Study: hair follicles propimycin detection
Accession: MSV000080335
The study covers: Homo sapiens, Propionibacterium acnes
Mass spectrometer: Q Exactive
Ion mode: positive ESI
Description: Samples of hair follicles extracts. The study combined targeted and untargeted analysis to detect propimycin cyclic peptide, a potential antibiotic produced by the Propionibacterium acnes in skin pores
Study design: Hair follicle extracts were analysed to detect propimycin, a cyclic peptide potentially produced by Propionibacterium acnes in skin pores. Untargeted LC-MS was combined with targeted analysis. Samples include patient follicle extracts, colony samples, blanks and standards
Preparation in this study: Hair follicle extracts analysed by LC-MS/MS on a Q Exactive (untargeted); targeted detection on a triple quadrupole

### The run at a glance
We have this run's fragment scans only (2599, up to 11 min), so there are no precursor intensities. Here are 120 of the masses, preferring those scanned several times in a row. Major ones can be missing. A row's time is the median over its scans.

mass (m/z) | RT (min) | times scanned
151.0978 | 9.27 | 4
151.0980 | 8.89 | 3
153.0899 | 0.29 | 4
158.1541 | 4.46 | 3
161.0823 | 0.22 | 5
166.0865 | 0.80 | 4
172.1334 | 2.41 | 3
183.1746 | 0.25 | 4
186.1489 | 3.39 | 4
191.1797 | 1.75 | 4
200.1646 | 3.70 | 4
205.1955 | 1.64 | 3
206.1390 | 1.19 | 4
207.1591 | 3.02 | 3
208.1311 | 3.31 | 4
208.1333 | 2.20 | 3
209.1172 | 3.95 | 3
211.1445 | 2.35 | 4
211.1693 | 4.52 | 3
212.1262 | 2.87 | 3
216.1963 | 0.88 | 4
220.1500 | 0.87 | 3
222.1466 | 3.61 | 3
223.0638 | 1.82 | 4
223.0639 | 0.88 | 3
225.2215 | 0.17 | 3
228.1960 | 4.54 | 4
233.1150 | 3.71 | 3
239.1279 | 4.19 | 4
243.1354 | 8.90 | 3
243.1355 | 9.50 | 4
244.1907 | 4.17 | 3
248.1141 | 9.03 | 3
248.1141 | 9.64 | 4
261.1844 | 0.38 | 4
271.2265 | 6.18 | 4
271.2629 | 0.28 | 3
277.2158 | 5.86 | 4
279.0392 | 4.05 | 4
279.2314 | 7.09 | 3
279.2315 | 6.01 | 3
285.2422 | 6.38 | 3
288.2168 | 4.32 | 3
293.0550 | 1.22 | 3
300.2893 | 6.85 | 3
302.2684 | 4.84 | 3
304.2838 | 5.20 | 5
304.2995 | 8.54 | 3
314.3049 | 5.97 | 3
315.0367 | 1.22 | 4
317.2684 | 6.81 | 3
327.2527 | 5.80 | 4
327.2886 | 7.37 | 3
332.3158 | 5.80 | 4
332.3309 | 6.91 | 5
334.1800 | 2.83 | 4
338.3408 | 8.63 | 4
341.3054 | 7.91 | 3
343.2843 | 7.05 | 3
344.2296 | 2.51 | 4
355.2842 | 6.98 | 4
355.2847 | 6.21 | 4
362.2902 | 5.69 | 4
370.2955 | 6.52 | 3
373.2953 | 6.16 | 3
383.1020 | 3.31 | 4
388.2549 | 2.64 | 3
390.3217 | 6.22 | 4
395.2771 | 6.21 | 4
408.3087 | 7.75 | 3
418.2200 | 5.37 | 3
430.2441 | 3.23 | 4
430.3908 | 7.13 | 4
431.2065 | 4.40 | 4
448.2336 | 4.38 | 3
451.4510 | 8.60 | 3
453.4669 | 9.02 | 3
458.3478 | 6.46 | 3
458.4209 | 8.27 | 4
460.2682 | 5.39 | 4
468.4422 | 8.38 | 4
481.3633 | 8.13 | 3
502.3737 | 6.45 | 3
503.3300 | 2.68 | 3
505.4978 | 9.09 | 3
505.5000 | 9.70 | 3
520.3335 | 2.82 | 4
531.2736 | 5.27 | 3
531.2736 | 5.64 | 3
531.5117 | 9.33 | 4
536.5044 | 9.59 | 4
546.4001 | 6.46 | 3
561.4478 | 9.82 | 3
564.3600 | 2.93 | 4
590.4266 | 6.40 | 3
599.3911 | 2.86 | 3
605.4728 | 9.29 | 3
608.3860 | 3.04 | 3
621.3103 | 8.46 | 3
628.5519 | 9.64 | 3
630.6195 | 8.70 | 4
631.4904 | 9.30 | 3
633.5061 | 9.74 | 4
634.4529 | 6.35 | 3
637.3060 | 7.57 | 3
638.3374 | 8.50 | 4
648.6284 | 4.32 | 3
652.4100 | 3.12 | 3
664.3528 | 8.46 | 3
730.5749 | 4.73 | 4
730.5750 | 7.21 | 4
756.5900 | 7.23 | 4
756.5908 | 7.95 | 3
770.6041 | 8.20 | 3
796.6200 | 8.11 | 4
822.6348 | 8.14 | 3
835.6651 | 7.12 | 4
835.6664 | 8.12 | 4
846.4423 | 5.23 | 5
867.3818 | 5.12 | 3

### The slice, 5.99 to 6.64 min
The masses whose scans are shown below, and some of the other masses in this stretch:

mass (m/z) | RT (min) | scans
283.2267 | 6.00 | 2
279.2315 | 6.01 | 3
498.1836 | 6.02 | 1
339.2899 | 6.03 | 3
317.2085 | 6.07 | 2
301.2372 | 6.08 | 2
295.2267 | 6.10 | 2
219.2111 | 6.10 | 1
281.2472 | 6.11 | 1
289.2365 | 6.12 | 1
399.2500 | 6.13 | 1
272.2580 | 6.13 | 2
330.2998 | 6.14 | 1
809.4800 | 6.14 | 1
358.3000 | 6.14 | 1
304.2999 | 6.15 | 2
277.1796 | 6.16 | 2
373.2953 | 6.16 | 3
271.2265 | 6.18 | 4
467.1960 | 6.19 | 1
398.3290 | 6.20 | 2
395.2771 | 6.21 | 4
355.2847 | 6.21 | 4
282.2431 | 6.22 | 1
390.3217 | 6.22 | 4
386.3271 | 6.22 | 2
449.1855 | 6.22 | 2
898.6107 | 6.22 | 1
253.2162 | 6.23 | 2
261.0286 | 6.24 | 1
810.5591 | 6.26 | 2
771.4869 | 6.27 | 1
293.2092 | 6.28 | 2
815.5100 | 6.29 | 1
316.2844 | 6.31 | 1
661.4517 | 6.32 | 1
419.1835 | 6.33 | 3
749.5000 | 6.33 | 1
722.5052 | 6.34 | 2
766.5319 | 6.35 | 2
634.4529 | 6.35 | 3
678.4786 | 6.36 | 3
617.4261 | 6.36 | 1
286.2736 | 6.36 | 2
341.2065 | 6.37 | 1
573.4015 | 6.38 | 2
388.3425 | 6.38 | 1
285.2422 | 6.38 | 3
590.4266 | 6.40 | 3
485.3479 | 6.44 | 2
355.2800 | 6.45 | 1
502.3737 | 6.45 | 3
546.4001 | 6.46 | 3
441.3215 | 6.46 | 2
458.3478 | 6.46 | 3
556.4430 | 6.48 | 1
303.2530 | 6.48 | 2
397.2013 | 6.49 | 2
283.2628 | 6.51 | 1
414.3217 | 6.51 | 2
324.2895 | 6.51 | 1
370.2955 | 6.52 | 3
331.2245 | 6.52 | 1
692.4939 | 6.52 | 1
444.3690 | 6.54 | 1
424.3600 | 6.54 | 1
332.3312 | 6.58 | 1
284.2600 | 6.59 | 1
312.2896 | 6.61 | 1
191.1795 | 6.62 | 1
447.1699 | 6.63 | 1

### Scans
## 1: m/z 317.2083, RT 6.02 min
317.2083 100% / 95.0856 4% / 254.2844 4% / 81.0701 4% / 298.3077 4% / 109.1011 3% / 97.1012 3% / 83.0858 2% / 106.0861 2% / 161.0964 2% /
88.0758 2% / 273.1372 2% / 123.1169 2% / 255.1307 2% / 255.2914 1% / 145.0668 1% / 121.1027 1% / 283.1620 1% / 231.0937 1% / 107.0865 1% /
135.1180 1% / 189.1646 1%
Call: The ion is C18H30NaO3+. This ion alone may not settle the call.

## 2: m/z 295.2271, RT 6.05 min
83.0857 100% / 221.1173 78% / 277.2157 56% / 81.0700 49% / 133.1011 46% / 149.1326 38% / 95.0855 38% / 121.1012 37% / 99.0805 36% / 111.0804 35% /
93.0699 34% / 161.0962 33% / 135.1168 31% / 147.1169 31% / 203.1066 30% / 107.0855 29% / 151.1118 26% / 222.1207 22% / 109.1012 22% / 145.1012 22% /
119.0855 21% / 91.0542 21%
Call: C18H31O3+; most likely C18H30O3 as [M+H]+. No structure assigned. Estimated probability 0.70.
Peaks:
- 81.0700 C6H9+
- 83.0857 C6H11+
- 91.0542 C7H7+
- 93.0699 C7H9+
- 95.0855 C7H11+
- 99.0805 C6H11O+ (C12H20O2 lost)
- 107.0855 C8H11+ (C10H20O3 lost)
- 109.1012 C8H13+ (C10H18O3 lost)
- 111.0804 C7H11O+ (C11H20O2 lost)
- 119.0855 C9H11+ (C9H20O3 lost)
- 133.1011 C10H13+ (C8H18O3 lost)
- 145.1012 C11H13+
- 147.1169 C11H15+ (C7H16O3 lost)
- 149.1326 C11H17+ (C7H14O3 lost)
- 151.1118 C10H15O+ (C8H16O2 lost)
- 161.0962 C11H13O+
- 277.2157 C18H29O2+ (H2O lost)

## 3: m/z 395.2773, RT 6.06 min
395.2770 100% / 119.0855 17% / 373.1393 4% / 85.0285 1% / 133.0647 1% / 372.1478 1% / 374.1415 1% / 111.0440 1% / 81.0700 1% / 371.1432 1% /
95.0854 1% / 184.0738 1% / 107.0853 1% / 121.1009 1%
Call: Tentatively the lipid MG 18:1;O (C21H40O5, [M+Na]+). This ion alone may not settle the call. Estimated probability 0.69.
Peaks:
- 81.0700 C6H9+
- 85.0285 C4H5O2+
- 111.0440 C6H7O2+
- 119.0855 C9H11+
- 133.0647 C9H9O+
- 395.2770 C21H40NaO5+ (precursor)

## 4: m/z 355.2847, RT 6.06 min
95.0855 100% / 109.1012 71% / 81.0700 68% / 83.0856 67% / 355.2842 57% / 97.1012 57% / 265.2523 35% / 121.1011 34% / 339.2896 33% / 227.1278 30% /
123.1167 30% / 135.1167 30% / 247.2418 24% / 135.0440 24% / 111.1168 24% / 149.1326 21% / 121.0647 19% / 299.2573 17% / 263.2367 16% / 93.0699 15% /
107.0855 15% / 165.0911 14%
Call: C21H39O4+; most likely C21H38O4 as [M+H]+. No structure assigned. Estimated probability 0.70.
Peaks:
- 81.0700 C6H9+
- 83.0856 C6H11+
- 93.0699 C7H9+
- 95.0855 C7H11+
- 97.1012 C7H13+
- 107.0855 C8H11+
- 109.1012 C8H13+
- 111.1168 C8H15+
- 121.0647 C8H9O+
- 135.0440 C8H7O2+
- 149.1326 C11H17+
- 165.0911 C10H13O2+
- 227.1278 C12H19O4+ (C9H20 lost)
- 247.2418 C18H31+ (C3H8O4 lost)
- 263.2367 C18H31O+ (C3H8O3 lost)
- 265.2523 C18H33O+ (C3H6O3 lost)
- 299.2573 C18H35O3+ (C3H4O lost)
- 355.2842 C21H39O4+ (precursor)

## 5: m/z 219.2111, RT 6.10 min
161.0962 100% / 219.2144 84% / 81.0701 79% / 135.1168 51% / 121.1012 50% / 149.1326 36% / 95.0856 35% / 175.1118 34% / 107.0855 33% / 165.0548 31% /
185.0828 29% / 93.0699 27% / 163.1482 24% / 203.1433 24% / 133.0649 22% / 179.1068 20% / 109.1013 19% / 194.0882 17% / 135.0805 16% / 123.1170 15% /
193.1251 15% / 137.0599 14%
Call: Precursor loses C4H8 to 163.1482. Low-mass fragments fit 163.1482 C12H19+, 149.1326 C11H17+, 109.1013 C8H13+, 107.0855 C8H11+, 95.0856 C7H11+, 93.0699 C7H9+, 81.0701 C6H9+.

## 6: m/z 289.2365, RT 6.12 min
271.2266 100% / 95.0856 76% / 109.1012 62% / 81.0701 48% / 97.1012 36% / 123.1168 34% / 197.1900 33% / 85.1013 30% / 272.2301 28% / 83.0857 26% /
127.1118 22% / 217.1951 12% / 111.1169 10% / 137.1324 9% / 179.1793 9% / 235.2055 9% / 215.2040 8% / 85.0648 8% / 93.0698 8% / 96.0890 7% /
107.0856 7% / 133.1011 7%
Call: Likely the lipid MG 13:0 (C16H32O4, [M+H]+). Estimated probability 0.70.
Peaks:
- 81.0701 C6H9+
- 83.0857 C6H11+
- 85.0648 C5H9O+
- 85.1013 C6H13+
- 93.0698 C7H9+
- 95.0856 C7H11+
- 97.1012 C7H13+ (C9H20O4 lost)
- 107.0856 C8H11+
- 109.1012 C8H13+
- 111.1169 C8H15+ (C8H18O4 lost)
- 127.1118 C8H15O+ (C8H18O3 lost)
- 133.1011 C10H13+
- 137.1324 C10H17+
- 179.1793 C13H23+
- 197.1900 C13H25O+ (C3H8O3 lost)
- 217.1951 C16H25+
- 235.2055 C16H27O+ (3 H2O lost)
- 271.2266 C16H31O3+ (H2O lost)

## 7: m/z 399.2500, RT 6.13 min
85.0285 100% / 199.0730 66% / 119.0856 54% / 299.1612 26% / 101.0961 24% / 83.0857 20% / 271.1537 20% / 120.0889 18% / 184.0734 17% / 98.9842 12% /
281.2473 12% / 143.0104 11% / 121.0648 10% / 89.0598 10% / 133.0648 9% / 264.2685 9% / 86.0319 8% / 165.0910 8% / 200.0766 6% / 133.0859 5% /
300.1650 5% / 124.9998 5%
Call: Comes out with scan 4, and together they fit one molecule, C21H38O4, as [M+H]+ there and [M+2Na-H]+ here. Without that clue: [M+H]+ of C18H39O7P; best candidate, uncertain: Tri(butoxyethyl)phosphate, CCCCOCCOP(=O)(OCCOCCCC)OCCOCCCC. Estimated probability 0.56.
Peaks:
- 83.0857 C6H11+
- 85.0285 C4H5O2+
- 89.0598 C4H9O2+
- 98.9842 H4O4P+
- 101.0961 C6H13O+
- 119.0856 C9H11+
- 121.0648 C8H9O+
- 124.9998 C2H6O4P+
- 133.0648 C9H9O+
- 133.0859 C6H13O3+
- 143.0104 C2H8O5P+
- 165.0910 C10H13O2+
- 199.0730 C6H16O5P+
- 299.1612 C12H28O6P+ (C6H12O lost)
Possible structures for C18H39O7P [M+H]+ (probability):
- Tri(butoxyethyl)phosphate, CCCCOCCOP(=O)(OCCOCCCC)OCCOCCCC (0.56)
- tris[2-(2-methylpropoxy)ethyl] phosphate, CC(C)COCCOP(=O)(OCCOCC(C)C)OCCOCC(C)C (0.04)
- tris[1-(2-methylpropoxy)ethyl] phosphate, CC(C)COC(C)OP(=O)(OC(C)OCC(C)C)OC(C)OCC(C)C (0.04)
- other (0.36)

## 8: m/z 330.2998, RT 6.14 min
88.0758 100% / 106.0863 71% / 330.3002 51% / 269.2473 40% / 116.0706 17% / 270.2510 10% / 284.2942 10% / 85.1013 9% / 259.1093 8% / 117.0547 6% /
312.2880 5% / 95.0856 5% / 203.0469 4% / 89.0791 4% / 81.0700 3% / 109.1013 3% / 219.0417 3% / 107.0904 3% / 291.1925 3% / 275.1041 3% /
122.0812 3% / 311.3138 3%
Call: [M+H]+ of C19H39NO3; a weak lead is N,N-bis(2-hydroxyethyl)pentadecanamide, CCCCCCCCCCCCCCC(=O)N(CCO)CCO or something close to it. Estimated probability 0.53. Class: Fatty Acyls.
Peaks:
- 85.1013 C6H13+
- 88.0758 C4H10NO+
- 95.0856 C7H11+
- 106.0863 C4H12NO2+
- 116.0706 C5H10NO2+
- 117.0547 C5H9O3+
- 269.2473 C17H33O2+ (C2H7NO lost)
- 284.2942 C18H38NO+ (CH2O2 lost)
- 312.2880 C19H38NO2+ (H2O lost)
- 330.3002 C19H40NO3+ (precursor)

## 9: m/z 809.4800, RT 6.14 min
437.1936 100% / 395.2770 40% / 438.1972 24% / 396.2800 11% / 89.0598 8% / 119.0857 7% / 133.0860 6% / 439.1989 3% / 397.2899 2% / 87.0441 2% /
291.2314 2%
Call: Low-mass fragments fit 119.0857 C9H11+, 89.0598 C4H9O2+.

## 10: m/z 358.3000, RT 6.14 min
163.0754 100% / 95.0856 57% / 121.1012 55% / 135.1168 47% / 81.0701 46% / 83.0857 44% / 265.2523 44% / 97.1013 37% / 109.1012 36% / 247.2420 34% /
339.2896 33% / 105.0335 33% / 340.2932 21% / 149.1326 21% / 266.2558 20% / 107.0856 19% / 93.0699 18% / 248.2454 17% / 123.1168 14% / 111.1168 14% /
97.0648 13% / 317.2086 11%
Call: Low-mass fragments fit 149.1326 C11H17+, 111.1168 C8H15+, 109.1012 C8H13+, 107.0856 C8H11+, 97.1013 C7H13+, 95.0856 C7H11+, 93.0699 C7H9+, 83.0857 C6H11+, 81.0701 C6H9+.

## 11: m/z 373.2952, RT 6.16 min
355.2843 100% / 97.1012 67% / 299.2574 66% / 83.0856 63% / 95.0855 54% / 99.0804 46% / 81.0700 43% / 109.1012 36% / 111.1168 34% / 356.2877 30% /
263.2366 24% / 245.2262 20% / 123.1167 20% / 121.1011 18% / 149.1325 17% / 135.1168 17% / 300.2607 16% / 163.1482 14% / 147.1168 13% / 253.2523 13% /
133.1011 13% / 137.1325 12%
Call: Appears at about the same time as scan 3, and the two masses fit one molecule, C21H40O5, as [M+Na]+ there and [M+H]+ here. Tentatively the lipid MG 18:1;O (C21H40O5, [M+H]+). Estimated probability 0.67.
Peaks:
- 81.0700 C6H9+
- 83.0856 C6H11+
- 95.0855 C7H11+
- 97.1012 C7H13+
- 99.0804 C6H11O+
- 109.1012 C8H13+
- 111.1168 C8H15+
- 133.1011 C10H13+
- 137.1325 C10H17+
- 147.1168 C11H15+
- 149.1325 C11H17+
- 163.1482 C12H19+
- 245.2262 C18H29+
- 253.2523 C17H33O+ (C4H8O4 lost)
- 263.2366 C18H31O+
- 299.2574 C18H35O3+ (C3H6O2 lost)
- 355.2843 C21H39O4+ (H2O lost)

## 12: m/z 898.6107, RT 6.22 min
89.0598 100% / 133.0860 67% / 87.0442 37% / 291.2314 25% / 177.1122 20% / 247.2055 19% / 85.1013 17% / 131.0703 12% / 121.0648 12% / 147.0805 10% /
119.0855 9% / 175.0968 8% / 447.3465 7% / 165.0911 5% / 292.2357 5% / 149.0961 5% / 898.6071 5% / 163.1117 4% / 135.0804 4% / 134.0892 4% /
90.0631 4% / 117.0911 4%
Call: [M+NH4]+ of C45H84O16; a weak lead is CCCCCCCCCc1ccc(OCCOCCOCCOCCOCCOCCOCCOCCOCCOCCOCCOCCOCCOCCOCCO)cc1 or something close to it. Estimated probability 0.52.
Peaks:
- 85.1013 C6H13+
- 87.0442 C4H7O2+
- 89.0598 C4H9O2+
- 119.0855 C9H11+
- 121.0648 C8H9O+
- 131.0703 C6H11O3+
- 133.0860 C6H13O3+
- 135.0804 C9H11O+
- 147.0805 C10H11O+
- 149.0961 C10H13O+
- 163.1117 C11H15O+
- 165.0911 C10H13O2+
- 175.0968 C8H15O4+
- 177.1122 C8H17O4+
- 247.2055 C17H27O+
- 291.2314 C19H31O2+
- 447.3465 C28H47O4+
- 898.6071 C45H88NO16+ (precursor)
Possible structures for C45H84O16 [M+NH4]+ (probability):
- CCCCCCCCCc1ccc(OCCOCCOCCOCCOCCOCCOCCOCCOCCOCCOCCOCCOCCOCCOCCO)cc1 (0.39)
- CCC(C)CCC(CC)c1ccc(OCCOCCOCCOCCOCCOCCOCCOCCOCCOCCOCCOCCOCCOCCOCCO)cc1 (0.04)
- other (0.57)

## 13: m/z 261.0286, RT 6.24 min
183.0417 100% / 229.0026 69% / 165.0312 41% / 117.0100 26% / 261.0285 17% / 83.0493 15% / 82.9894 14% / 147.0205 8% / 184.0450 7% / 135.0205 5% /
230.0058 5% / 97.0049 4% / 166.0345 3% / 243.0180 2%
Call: Probably not a sample metabolite as such: calcium adduct ion, CaC8H13O7+. Estimated probability 0.67.

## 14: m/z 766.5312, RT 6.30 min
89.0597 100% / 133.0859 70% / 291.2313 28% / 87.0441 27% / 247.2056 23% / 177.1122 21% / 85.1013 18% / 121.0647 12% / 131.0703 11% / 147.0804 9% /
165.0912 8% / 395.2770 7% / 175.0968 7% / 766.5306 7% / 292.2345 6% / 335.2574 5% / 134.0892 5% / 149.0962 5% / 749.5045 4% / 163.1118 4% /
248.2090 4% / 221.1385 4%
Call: [M+NH4]+ of C39H72O13; a weak lead is CCCCCCCCCc1ccc(OCCOCCOCCOCCOCCOCCOCCOCCOCCOCCOCCOCCO)cc1 or something close to it. Estimated probability 0.52.
Peaks:
- 85.1013 C6H13+
- 87.0441 C4H7O2+
- 89.0597 C4H9O2+
- 121.0647 C8H9O+
- 131.0703 C6H11O3+
- 133.0859 C6H13O3+
- 147.0804 C10H11O+
- 149.0962 C10H13O+
- 163.1118 C11H15O+
- 165.0912 C10H13O2+
- 175.0968 C8H15O4+
- 177.1122 C8H17O4+
- 221.1385 C10H21O5+
- 247.2056 C17H27O+
- 291.2313 C19H31O2+
- 335.2574 C21H35O3+
- 395.2770 C23H39O5+
- 749.5045 C39H73O13+ (NH3 lost)
- 766.5306 C39H76NO13+ (precursor)
Possible structures for C39H72O13 [M+NH4]+ (probability):
- CCCCCCCCCc1ccc(OCCOCCOCCOCCOCCOCCOCCOCCOCCOCCOCCOCCO)cc1 (0.33)
- CCCCCCC(C)(C)c1ccc(OCCOCCOCCOCCOCCOCCOCCOCCOCCOCCOCCOCCO)cc1 (0.04)
- other (0.63)

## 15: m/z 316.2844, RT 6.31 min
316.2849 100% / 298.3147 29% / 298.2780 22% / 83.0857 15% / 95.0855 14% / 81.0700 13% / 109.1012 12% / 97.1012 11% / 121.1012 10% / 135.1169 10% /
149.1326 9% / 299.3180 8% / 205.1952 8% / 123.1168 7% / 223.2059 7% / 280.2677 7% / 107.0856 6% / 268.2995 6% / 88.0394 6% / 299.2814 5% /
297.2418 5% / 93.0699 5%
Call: Tentative composition C18H38NO3+. Estimated probability 0.79.
Peaks:
- 81.0700 C6H9+
- 83.0857 C6H11+
- 88.0394 C3H6NO2+
- 93.0699 C7H9+
- 95.0855 C7H11+
- 97.1012 C7H13+
- 107.0856 C8H11+
- 109.1012 C8H13+
- 149.1326 C11H17+
- 205.1952 C15H25+
- 223.2059 C15H27O+
- 316.2849 C18H38NO3+ (precursor)

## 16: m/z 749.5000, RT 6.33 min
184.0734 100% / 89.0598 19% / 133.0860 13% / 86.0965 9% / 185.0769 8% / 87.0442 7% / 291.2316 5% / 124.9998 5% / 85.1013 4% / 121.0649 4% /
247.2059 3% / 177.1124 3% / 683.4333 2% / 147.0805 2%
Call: Elutes with scan 14, and together they fit one molecule, C39H72O13, as [M+NH4]+ there and [M+H]+ here. From this scan alone: Low-mass fragments fit 89.0598 C4H9O2+, 87.0442 C4H7O2+, 86.0965 C5H12N+. Commonly read as 89.0598 (polyethylene glycol unit), though other structures fit.

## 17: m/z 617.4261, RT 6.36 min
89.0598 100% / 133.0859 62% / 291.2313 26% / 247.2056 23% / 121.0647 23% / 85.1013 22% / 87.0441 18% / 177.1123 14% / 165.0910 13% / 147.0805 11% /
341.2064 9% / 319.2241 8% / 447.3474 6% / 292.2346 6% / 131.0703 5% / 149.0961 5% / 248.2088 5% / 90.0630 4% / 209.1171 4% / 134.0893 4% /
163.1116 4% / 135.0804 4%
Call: Likely Nonoxynol-9, CCCCCCCCCc1ccc(OCCOCCOCCOCCOCCOCCOCCOCCOCCO)cc1 or a close isomer (C33H60O10, [M+H]+). Estimated probability 0.90.
Peaks:
- 85.1013 C6H13+
- 87.0441 C4H7O2+
- 89.0598 C4H9O2+
- 121.0647 C8H9O+
- 131.0703 C6H11O3+
- 133.0859 C6H13O3+
- 147.0805 C10H11O+
- 149.0961 C10H13O+
- 165.0910 C10H13O2+
- 177.1123 C8H17O4+
- 209.1171 C12H17O3+
- 247.2056 C17H27O+
- 291.2313 C19H31O2+
Possible structures for C33H60O10 [M+H]+ (probability):
- Nonoxynol-9, CCCCCCCCCc1ccc(OCCOCCOCCOCCOCCOCCOCCOCCOCCO)cc1 (0.38)
- CCC(C)CC(C)(CC)c1ccc(OCCOCCOCCOCCOCCOCCOCCOCCOCCO)cc1 (0.13)
- CCC(C)CCC(CC)c1ccc(OCCOCCOCCOCCOCCOCCOCCOCCOCCO)cc1 (0.09)
- CCCCCCC(C)(C)c1ccc(OCCOCCOCCOCCOCCOCCOCCOCCOCCO)cc1 (0.06)
- other (0.34)

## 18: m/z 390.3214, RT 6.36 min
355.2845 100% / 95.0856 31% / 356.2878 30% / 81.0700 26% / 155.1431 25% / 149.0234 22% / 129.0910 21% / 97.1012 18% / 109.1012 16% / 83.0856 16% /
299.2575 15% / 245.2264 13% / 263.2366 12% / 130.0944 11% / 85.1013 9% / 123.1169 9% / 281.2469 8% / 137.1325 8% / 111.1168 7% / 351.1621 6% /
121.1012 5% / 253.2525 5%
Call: This mass peaks at the same time as that of scan 3, and the two masses fit one molecule, C21H40O5, as [M+Na]+ there and [M+NH4]+ here. Likely the lipid MG 18:1;O (C21H40O5, [M+NH4]+). Estimated probability 0.72.
Peaks:
- 81.0700 C6H9+
- 83.0856 C6H11+
- 85.1013 C6H13+
- 95.0856 C7H11+
- 97.1012 C7H13+
- 109.1012 C8H13+
- 111.1168 C8H15+
- 129.0910 C7H13O2+
- 137.1325 C10H17+
- 155.1431 C10H19O+
- 245.2264 C18H29+
- 253.2525 C17H33O+ (C4H11NO4 lost)
- 263.2366 C18H31O+
- 281.2469 C18H33O2+
- 299.2575 C18H35O3+ (C3H9NO2 lost)
- 355.2845 C21H39O4+ (H2O + NH3 lost)

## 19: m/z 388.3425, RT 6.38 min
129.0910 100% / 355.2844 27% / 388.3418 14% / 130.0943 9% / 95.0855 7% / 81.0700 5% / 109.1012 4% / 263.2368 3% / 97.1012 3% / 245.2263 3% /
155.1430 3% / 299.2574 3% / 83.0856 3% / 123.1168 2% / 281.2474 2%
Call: Tentative composition C22H46NO4+. This scan alone may not settle the call. Estimated probability 0.85.
Peaks:
- 81.0700 C6H9+
- 95.0855 C7H11+
- 129.0910 C7H13O2+
- 388.3418 C22H46NO4+ (precursor)

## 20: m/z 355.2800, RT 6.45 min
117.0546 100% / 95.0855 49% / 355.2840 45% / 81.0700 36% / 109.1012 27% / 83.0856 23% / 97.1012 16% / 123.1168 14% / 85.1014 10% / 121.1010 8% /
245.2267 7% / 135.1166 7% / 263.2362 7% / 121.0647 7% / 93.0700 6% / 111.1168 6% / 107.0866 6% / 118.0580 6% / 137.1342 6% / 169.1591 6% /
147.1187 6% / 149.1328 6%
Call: Low-mass fragments fit 169.1591 C11H21O+, 149.1328 C11H17+, 117.0546 C5H9O3+, 111.1168 C8H15+, 109.1012 C8H13+, 97.1012 C7H13+, 95.0855 C7H11+, 93.0700 C7H9+, 85.1014 C6H13+, 83.0856 C6H11+, 81.0700 C6H9+.

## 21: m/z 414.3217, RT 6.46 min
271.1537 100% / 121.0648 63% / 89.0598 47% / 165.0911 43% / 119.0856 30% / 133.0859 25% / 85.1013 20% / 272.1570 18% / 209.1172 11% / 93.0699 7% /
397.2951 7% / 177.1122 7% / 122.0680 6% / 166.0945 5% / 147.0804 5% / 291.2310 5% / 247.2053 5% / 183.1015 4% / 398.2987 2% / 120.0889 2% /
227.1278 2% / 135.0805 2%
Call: C23H44NO5+; most likely C23H40O5 as [M+NH4]+. No structure assigned. Estimated probability 0.98.
Peaks:
- 85.1013 C6H13+
- 93.0699 C7H9+
- 119.0856 C9H11+
- 121.0648 C8H9O+
- 147.0804 C10H11O+
- 165.0911 C10H13O2+
- 183.1015 C10H15O3+
- 209.1172 C12H17O3+
- 271.1537 C14H23O5+ (C9H21N lost)
- 397.2951 C23H41O5+ (NH3 lost)

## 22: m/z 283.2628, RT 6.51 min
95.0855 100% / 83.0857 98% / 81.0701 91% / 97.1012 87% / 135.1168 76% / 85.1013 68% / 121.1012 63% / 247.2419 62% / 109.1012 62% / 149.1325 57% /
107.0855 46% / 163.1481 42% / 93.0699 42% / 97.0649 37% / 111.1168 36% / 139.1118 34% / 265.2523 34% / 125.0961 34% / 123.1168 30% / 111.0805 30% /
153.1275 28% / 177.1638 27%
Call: C18H34O2, [M+H]+: FA 18:1 or an isomer (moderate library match). Double-bond position and branching are not determined.
Peaks:
- 95.0855 C7H11+ (C11H24O2 lost)
- 97.0649 C6H9O+ (C12H26O lost)
- 97.1012 C7H13+ (C11H22O2 lost)
- 107.0855 C8H11+
- 109.1012 C8H13+ (C10H22O2 lost)
- 111.0805 C7H11O+ (C11H24O lost)
- 111.1168 C8H15+ (C10H20O2 lost)
- 125.0961 C8H13O+ (C10H22O lost)
- 139.1118 C9H15O+ (C9H20O lost)
- 149.1325 C11H17+
- 153.1275 C10H17O+ (C8H18O lost)
- 247.2419 C18H31+ (2 H2O lost)
- 265.2523 C18H33O+ (H2O lost)

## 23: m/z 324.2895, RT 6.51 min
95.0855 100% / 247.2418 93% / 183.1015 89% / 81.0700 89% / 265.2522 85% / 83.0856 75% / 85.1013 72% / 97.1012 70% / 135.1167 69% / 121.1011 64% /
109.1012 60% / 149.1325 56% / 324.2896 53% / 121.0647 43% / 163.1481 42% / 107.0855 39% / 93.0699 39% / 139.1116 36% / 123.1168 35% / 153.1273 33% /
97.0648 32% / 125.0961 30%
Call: The ion is C20H38NO2+. Estimated probability 1.00.
Peaks:
- 81.0700 C6H9+
- 83.0856 C6H11+
- 85.1013 C6H13+
- 93.0699 C7H9+
- 95.0855 C7H11+
- 97.0648 C6H9O+
- 97.1012 C7H13+
- 107.0855 C8H11+
- 109.1012 C8H13+
- 121.0647 C8H9O+
- 125.0961 C8H13O+ (C12H25NO lost)
- 139.1116 C9H15O+ (C11H23NO lost)
- 149.1325 C11H17+ (C9H21NO2 lost)
- 153.1273 C10H17O+ (C10H21NO lost)
- 163.1481 C12H19+ (C8H19NO2 lost)
- 247.2418 C18H31+ (C2H7NO2 lost)
- 265.2522 C18H33O+ (C2H5NO lost)
- 324.2896 C20H38NO2+ (precursor)

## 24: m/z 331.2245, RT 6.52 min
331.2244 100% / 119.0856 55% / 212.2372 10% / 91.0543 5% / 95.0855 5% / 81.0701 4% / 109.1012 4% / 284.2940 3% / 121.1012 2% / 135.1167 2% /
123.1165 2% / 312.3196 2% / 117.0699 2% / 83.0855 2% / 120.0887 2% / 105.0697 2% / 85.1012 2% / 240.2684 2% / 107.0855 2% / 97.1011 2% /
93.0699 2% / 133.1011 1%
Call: Low-mass fragments fit 119.0856 C9H11+, 109.1012 C8H13+, 95.0855 C7H11+, 91.0543 C7H7+, 81.0701 C6H9+. Tentative formulas, best first: C19H32NaO3+ 0.19.

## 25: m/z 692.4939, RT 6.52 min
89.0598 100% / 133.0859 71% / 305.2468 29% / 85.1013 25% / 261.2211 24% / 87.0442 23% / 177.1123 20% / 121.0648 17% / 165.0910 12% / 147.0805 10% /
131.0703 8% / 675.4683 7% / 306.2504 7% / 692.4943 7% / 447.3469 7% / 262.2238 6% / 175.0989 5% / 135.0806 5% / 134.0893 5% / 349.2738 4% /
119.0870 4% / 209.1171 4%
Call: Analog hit: Nonoxynol-9 | CCCCCCCCCc1ccc(OCCOCCOCCOCCOCCOCCOCCOCCOCCO)cc1 | [M+NH4]+ | delta +58.0419 | +C3H6O. Ion C36H70NO11+, neutral C36H66O11. The link is tentative.
Peaks:
- 85.1013 C6H13+
- 87.0442 C4H7O2+
- 89.0598 C4H9O2+
- 121.0648 C8H9O+
- 131.0703 C6H11O3+
- 133.0859 C6H13O3+
- 135.0806 C9H11O+
- 147.0805 C10H11O+
- 165.0910 C10H13O2+
- 177.1123 C8H17O4+
- 209.1171 C12H17O3+
- 305.2468 C20H33O2+
- 349.2738 C22H37O3+
- 675.4683 C36H67O11+ (NH3 lost)
- 692.4943 C36H70NO11+ (precursor)

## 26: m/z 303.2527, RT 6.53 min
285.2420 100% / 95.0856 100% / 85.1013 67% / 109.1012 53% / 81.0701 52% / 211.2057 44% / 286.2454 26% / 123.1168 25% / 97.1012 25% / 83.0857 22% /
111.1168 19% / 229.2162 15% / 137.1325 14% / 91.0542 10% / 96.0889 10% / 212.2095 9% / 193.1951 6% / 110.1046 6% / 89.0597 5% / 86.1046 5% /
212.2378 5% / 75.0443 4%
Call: [M+H]+ of C17H34O4. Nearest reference: MG 14:0; the fit is partial. Branching and the place of the chain on the backbone are not determined.
Peaks:
- 75.0443 C3H7O2+
- 81.0701 C6H9+
- 83.0857 C6H11+
- 85.1013 C6H13+
- 95.0856 C7H11+
- 97.1012 C7H13+
- 109.1012 C8H13+
- 111.1168 C8H15+ (C9H20O4 lost)
- 137.1325 C10H17+
- 193.1951 C14H25+
- 211.2057 C14H27O+ (C3H8O3 lost)
- 229.2162 C14H29O2+ (C3H6O2 lost)
- 285.2420 C17H33O3+ (H2O lost)

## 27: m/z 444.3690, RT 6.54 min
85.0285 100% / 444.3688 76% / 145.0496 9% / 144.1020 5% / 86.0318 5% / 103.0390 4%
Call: [M+H]+ of CAR 18:0;O, C25H49NO5 (rule-based lipid annotation). Only the carbons, unsaturation and extra oxygens of the chain are known.
Peaks:
- 85.0285 C4H5O2+
- 144.1020 C7H14NO2+
- 145.0496 C6H9O4+
- 444.3688 C25H50NO5+ (precursor)

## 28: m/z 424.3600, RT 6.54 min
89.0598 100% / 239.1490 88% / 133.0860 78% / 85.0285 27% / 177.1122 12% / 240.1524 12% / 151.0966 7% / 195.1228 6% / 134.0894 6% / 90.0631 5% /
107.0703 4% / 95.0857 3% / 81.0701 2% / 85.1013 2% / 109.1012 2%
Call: [M+NH4]+ of C22H46O6; a weak lead is Laureth-5, CCCCCCCCCCCCOCCOCCOCCOCCOCCO or something close to it. Estimated probability 0.60.
Peaks:
- 85.0285 C4H5O2+
- 151.0966 C6H15O4+
- 195.1228 C8H19O5+
- 239.1490 C10H23O6+ (C12H27N lost)

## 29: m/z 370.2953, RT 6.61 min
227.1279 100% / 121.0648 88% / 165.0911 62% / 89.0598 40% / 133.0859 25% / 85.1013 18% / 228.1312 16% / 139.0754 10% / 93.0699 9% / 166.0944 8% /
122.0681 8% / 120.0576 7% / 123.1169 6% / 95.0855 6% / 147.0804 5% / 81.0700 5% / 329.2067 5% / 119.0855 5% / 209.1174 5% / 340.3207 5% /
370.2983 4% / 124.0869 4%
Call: C21H40NO4+; most likely C21H36O4 as [M+NH4]+. No structure assigned. Estimated probability 0.97. Class: Phenol ethers.
Peaks:
- 81.0700 C6H9+
- 85.1013 C6H13+
- 93.0699 C7H9+
- 95.0855 C7H11+
- 119.0855 C9H11+
- 121.0648 C8H9O+
- 139.0754 C8H11O2+
- 147.0804 C10H11O+
- 165.0911 C10H13O2+
- 227.1279 C12H19O4+ (C9H21N lost)
- 370.2983 C21H40NO4+ (precursor)
Possible structures for C21H36O4 [M+NH4]+ (probability):
- CCCCCCC(C)(C)c1ccc(OCCOCCOCCO)cc1 (0.29)
- other (0.71)

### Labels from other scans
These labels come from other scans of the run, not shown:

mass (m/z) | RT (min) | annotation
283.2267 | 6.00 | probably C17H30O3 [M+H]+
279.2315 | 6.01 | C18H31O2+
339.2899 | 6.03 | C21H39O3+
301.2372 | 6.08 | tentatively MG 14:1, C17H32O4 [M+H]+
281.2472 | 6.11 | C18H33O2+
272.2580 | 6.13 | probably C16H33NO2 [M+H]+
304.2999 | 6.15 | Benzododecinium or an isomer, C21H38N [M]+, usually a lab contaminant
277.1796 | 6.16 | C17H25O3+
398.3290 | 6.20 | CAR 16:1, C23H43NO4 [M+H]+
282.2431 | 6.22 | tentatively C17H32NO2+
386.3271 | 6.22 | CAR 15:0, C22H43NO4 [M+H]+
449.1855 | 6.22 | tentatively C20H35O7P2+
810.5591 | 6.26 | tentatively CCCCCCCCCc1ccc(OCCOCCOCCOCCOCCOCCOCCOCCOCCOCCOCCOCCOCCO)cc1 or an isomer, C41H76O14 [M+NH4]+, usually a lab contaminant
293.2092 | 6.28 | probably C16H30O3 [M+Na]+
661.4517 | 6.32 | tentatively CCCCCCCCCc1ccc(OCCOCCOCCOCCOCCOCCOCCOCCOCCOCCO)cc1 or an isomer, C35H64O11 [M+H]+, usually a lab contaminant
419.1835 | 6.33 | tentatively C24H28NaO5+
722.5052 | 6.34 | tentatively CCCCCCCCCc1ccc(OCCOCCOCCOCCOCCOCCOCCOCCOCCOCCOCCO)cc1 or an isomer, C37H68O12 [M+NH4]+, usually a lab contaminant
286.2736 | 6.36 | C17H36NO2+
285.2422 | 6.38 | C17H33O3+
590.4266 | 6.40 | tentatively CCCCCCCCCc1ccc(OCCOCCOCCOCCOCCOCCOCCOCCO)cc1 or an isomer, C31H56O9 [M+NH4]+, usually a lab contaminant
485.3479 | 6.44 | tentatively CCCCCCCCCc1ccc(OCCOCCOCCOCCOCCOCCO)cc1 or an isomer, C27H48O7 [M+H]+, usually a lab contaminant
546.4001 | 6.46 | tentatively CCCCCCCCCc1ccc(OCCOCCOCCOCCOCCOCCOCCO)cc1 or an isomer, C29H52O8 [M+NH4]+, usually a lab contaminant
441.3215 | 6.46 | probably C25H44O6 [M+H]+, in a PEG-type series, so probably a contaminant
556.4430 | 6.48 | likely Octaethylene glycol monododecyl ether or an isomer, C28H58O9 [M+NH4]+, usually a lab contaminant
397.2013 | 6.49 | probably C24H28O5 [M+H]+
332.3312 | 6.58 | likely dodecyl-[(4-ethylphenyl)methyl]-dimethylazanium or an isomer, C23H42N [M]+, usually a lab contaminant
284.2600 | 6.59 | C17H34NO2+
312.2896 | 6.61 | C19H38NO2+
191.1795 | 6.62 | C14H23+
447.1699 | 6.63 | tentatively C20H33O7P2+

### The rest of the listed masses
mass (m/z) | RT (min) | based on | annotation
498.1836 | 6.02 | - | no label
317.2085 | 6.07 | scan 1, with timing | probably [M+Na]+ of the molecule that gives 295.2267 (C18H30O3)
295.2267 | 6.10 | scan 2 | probably C18H30O3 [M+H]+
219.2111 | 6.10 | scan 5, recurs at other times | no label (perhaps background, or a peak's tail)
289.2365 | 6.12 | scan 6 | likely MG 13:0, C16H32O4 [M+H]+
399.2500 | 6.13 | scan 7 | tentatively Tri(butoxyethyl)phosphate, C18H39O7P [M+H]+, usually a lab contaminant
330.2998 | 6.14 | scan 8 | tentatively N,N-bis(2-hydroxyethyl)pentadecanamide or an isomer, C19H39NO3 [M+H]+, usually a lab contaminant
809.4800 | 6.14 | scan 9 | no label
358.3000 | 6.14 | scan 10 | no label
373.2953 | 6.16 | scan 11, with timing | probably [M+H]+ of the molecule that gives 390.3217 (likely MG 18:1;O)
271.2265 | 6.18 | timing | probably [M+H-H2O]+ of the molecule that gives 289.2365 (likely MG 13:0)
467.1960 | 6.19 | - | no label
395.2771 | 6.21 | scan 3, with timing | probably [M+Na]+ of the molecule that gives 390.3217 (likely MG 18:1;O)
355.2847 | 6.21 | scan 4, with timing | probably [M+H-H2O]+ of the molecule that gives 390.3217 (likely MG 18:1;O)
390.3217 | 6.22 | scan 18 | likely MG 18:1;O, C21H40O5 [M+NH4]+
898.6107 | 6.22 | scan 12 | tentatively CCCCCCCCCc1ccc(OCCOCCOCCOCCOCCOCCOCCOCCOCCOCCOCCOCCOCCOCCOCCO)cc1 or an isomer, C45H84O16 [M+NH4]+, usually a lab contaminant
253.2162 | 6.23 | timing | probably [M+H-H2O]+ of the molecule that gives 293.2092 (C16H30O3)
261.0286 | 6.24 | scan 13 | probably a calcium adduct ion
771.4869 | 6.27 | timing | probably [M+Na]+ of the molecule that gives 766.5319 (C39H72O13), usually a lab contaminant
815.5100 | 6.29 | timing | probably [M+Na]+ of the molecule that gives 810.5591 (C41H76O14), usually a lab contaminant
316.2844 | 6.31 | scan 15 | tentatively C18H38NO3+
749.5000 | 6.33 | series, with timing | probably [M+H]+ of the molecule that gives 766.5319 (C39H72O13), usually a lab contaminant
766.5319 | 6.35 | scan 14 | tentatively CCCCCCCCCc1ccc(OCCOCCOCCOCCOCCOCCOCCOCCOCCOCCOCCOCCO)cc1 or an isomer, C39H72O13 [M+NH4]+, usually a lab contaminant
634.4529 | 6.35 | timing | probably [M+NH4]+ of the molecule that gives 617.4261 (likely Nonoxynol-9 or an isomer), usually a lab contaminant
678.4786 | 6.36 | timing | probably [M+NH4]+ of the molecule that gives 661.4517 (C35H64O11), usually a lab contaminant
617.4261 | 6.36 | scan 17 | likely Nonoxynol-9 or an isomer, C33H60O10 [M+H]+, usually a lab contaminant
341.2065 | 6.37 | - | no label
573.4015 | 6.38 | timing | probably [M+H]+ of the molecule that gives 590.4266 (tentatively CCCCCCCCCc1ccc(OCCOCCOCCOCCOCCOCCOCCOCCO)cc1 or an isomer), usually a lab contaminant
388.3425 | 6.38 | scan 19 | tentatively C22H46NO4+
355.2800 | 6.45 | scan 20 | no label
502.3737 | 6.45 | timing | probably [M+NH4]+ of the molecule that gives 485.3479 (tentatively CCCCCCCCCc1ccc(OCCOCCOCCOCCOCCOCCO)cc1 or an isomer), usually a lab contaminant
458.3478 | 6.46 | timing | probably [M+NH4]+ of the molecule that gives 441.3215 (C25H44O6), in a PEG-type series, so probably a contaminant
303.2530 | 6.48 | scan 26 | tentatively MG 14:0 or an isomer, C17H34O4 [M+H]+
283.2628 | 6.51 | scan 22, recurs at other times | tentatively FA 18:1 or an isomer, C18H34O2 [M+H]+ (perhaps background, or a peak's tail)
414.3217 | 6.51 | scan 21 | probably C23H40O5 [M+NH4]+, in a PEG-type series, so probably a contaminant
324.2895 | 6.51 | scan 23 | C20H38NO2+
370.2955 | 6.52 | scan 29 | probably C21H36O4 [M+NH4]+, in a PEG-type series, so probably a contaminant
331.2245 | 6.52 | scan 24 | no label
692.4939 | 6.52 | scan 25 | probably C36H66O11 [M+NH4]+, in a PEG-type series, so probably a contaminant
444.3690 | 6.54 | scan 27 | CAR 18:0;O, C25H49NO5 [M+H]+
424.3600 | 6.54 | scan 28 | tentatively Laureth-5 or an isomer, C22H46O6 [M+NH4]+, usually a lab contaminant

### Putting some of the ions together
- At 6.10 min, 2 masses probably come from one molecule, C18H30O3: 295.2267 [M+H]+ and 317.2085 [M+Na]+.
- At 6.12 min, 2 masses probably come from one molecule, likely MG 13:0 (C16H32O4): 289.2365 [M+H]+ and 271.2265 [M+H-H2O]+.
- At 6.22 min, 4 masses probably come from one molecule, likely MG 18:1;O (C21H40O5): 390.3217 [M+NH4]+, 373.2953 [M+H]+, 395.2771 [M+Na]+ and 355.2847 [M+H-H2O]+.
- At 6.26 min, 2 masses probably come from one molecule, tentatively CCCCCCCCCc1ccc(OCCOCCOCCOCCOCCOCCOCCOCCOCCOCCOCCOCCOCCO)cc1 or an isomer (C41H76O14), usually a lab contaminant: 810.5591 [M+NH4]+ and 815.5100 [M+Na]+.
- At 6.28 min, 2 masses probably come from one molecule, C16H30O3: 293.2092 [M+Na]+ and 253.2162 [M+H-H2O]+.
- At 6.32 min, 2 masses probably come from one molecule, tentatively CCCCCCCCCc1ccc(OCCOCCOCCOCCOCCOCCOCCOCCOCCOCCO)cc1 or an isomer (C35H64O11), usually a lab contaminant: 661.4517 [M+H]+ and 678.4786 [M+NH4]+.
- At 6.35 min, 3 masses probably come from one molecule, tentatively CCCCCCCCCc1ccc(OCCOCCOCCOCCOCCOCCOCCOCCOCCOCCOCCOCCO)cc1 or an isomer (C39H72O13), usually a lab contaminant: 766.5319 [M+NH4]+, 749.5000 [M+H]+ and 771.4869 [M+Na]+.
- At 6.36 min, 2 masses probably come from one molecule, likely Nonoxynol-9 or an isomer (C33H60O10), usually a lab contaminant: 617.4261 [M+H]+ and 634.4529 [M+NH4]+.
- At 6.40 min, 2 masses probably come from one molecule, tentatively CCCCCCCCCc1ccc(OCCOCCOCCOCCOCCOCCOCCOCCO)cc1 or an isomer (C31H56O9), usually a lab contaminant: 590.4266 [M+NH4]+ and 573.4015 [M+H]+.
- At 6.44 min, 2 masses probably come from one molecule, tentatively CCCCCCCCCc1ccc(OCCOCCOCCOCCOCCOCCO)cc1 or an isomer (C27H48O7), usually a lab contaminant: 485.3479 [M+H]+ and 502.3737 [M+NH4]+.
- At 6.46 min, 2 masses probably come from one molecule, C25H44O6, in a PEG-type series, so probably a contaminant: 441.3215 [M+H]+ and 458.3478 [M+NH4]+.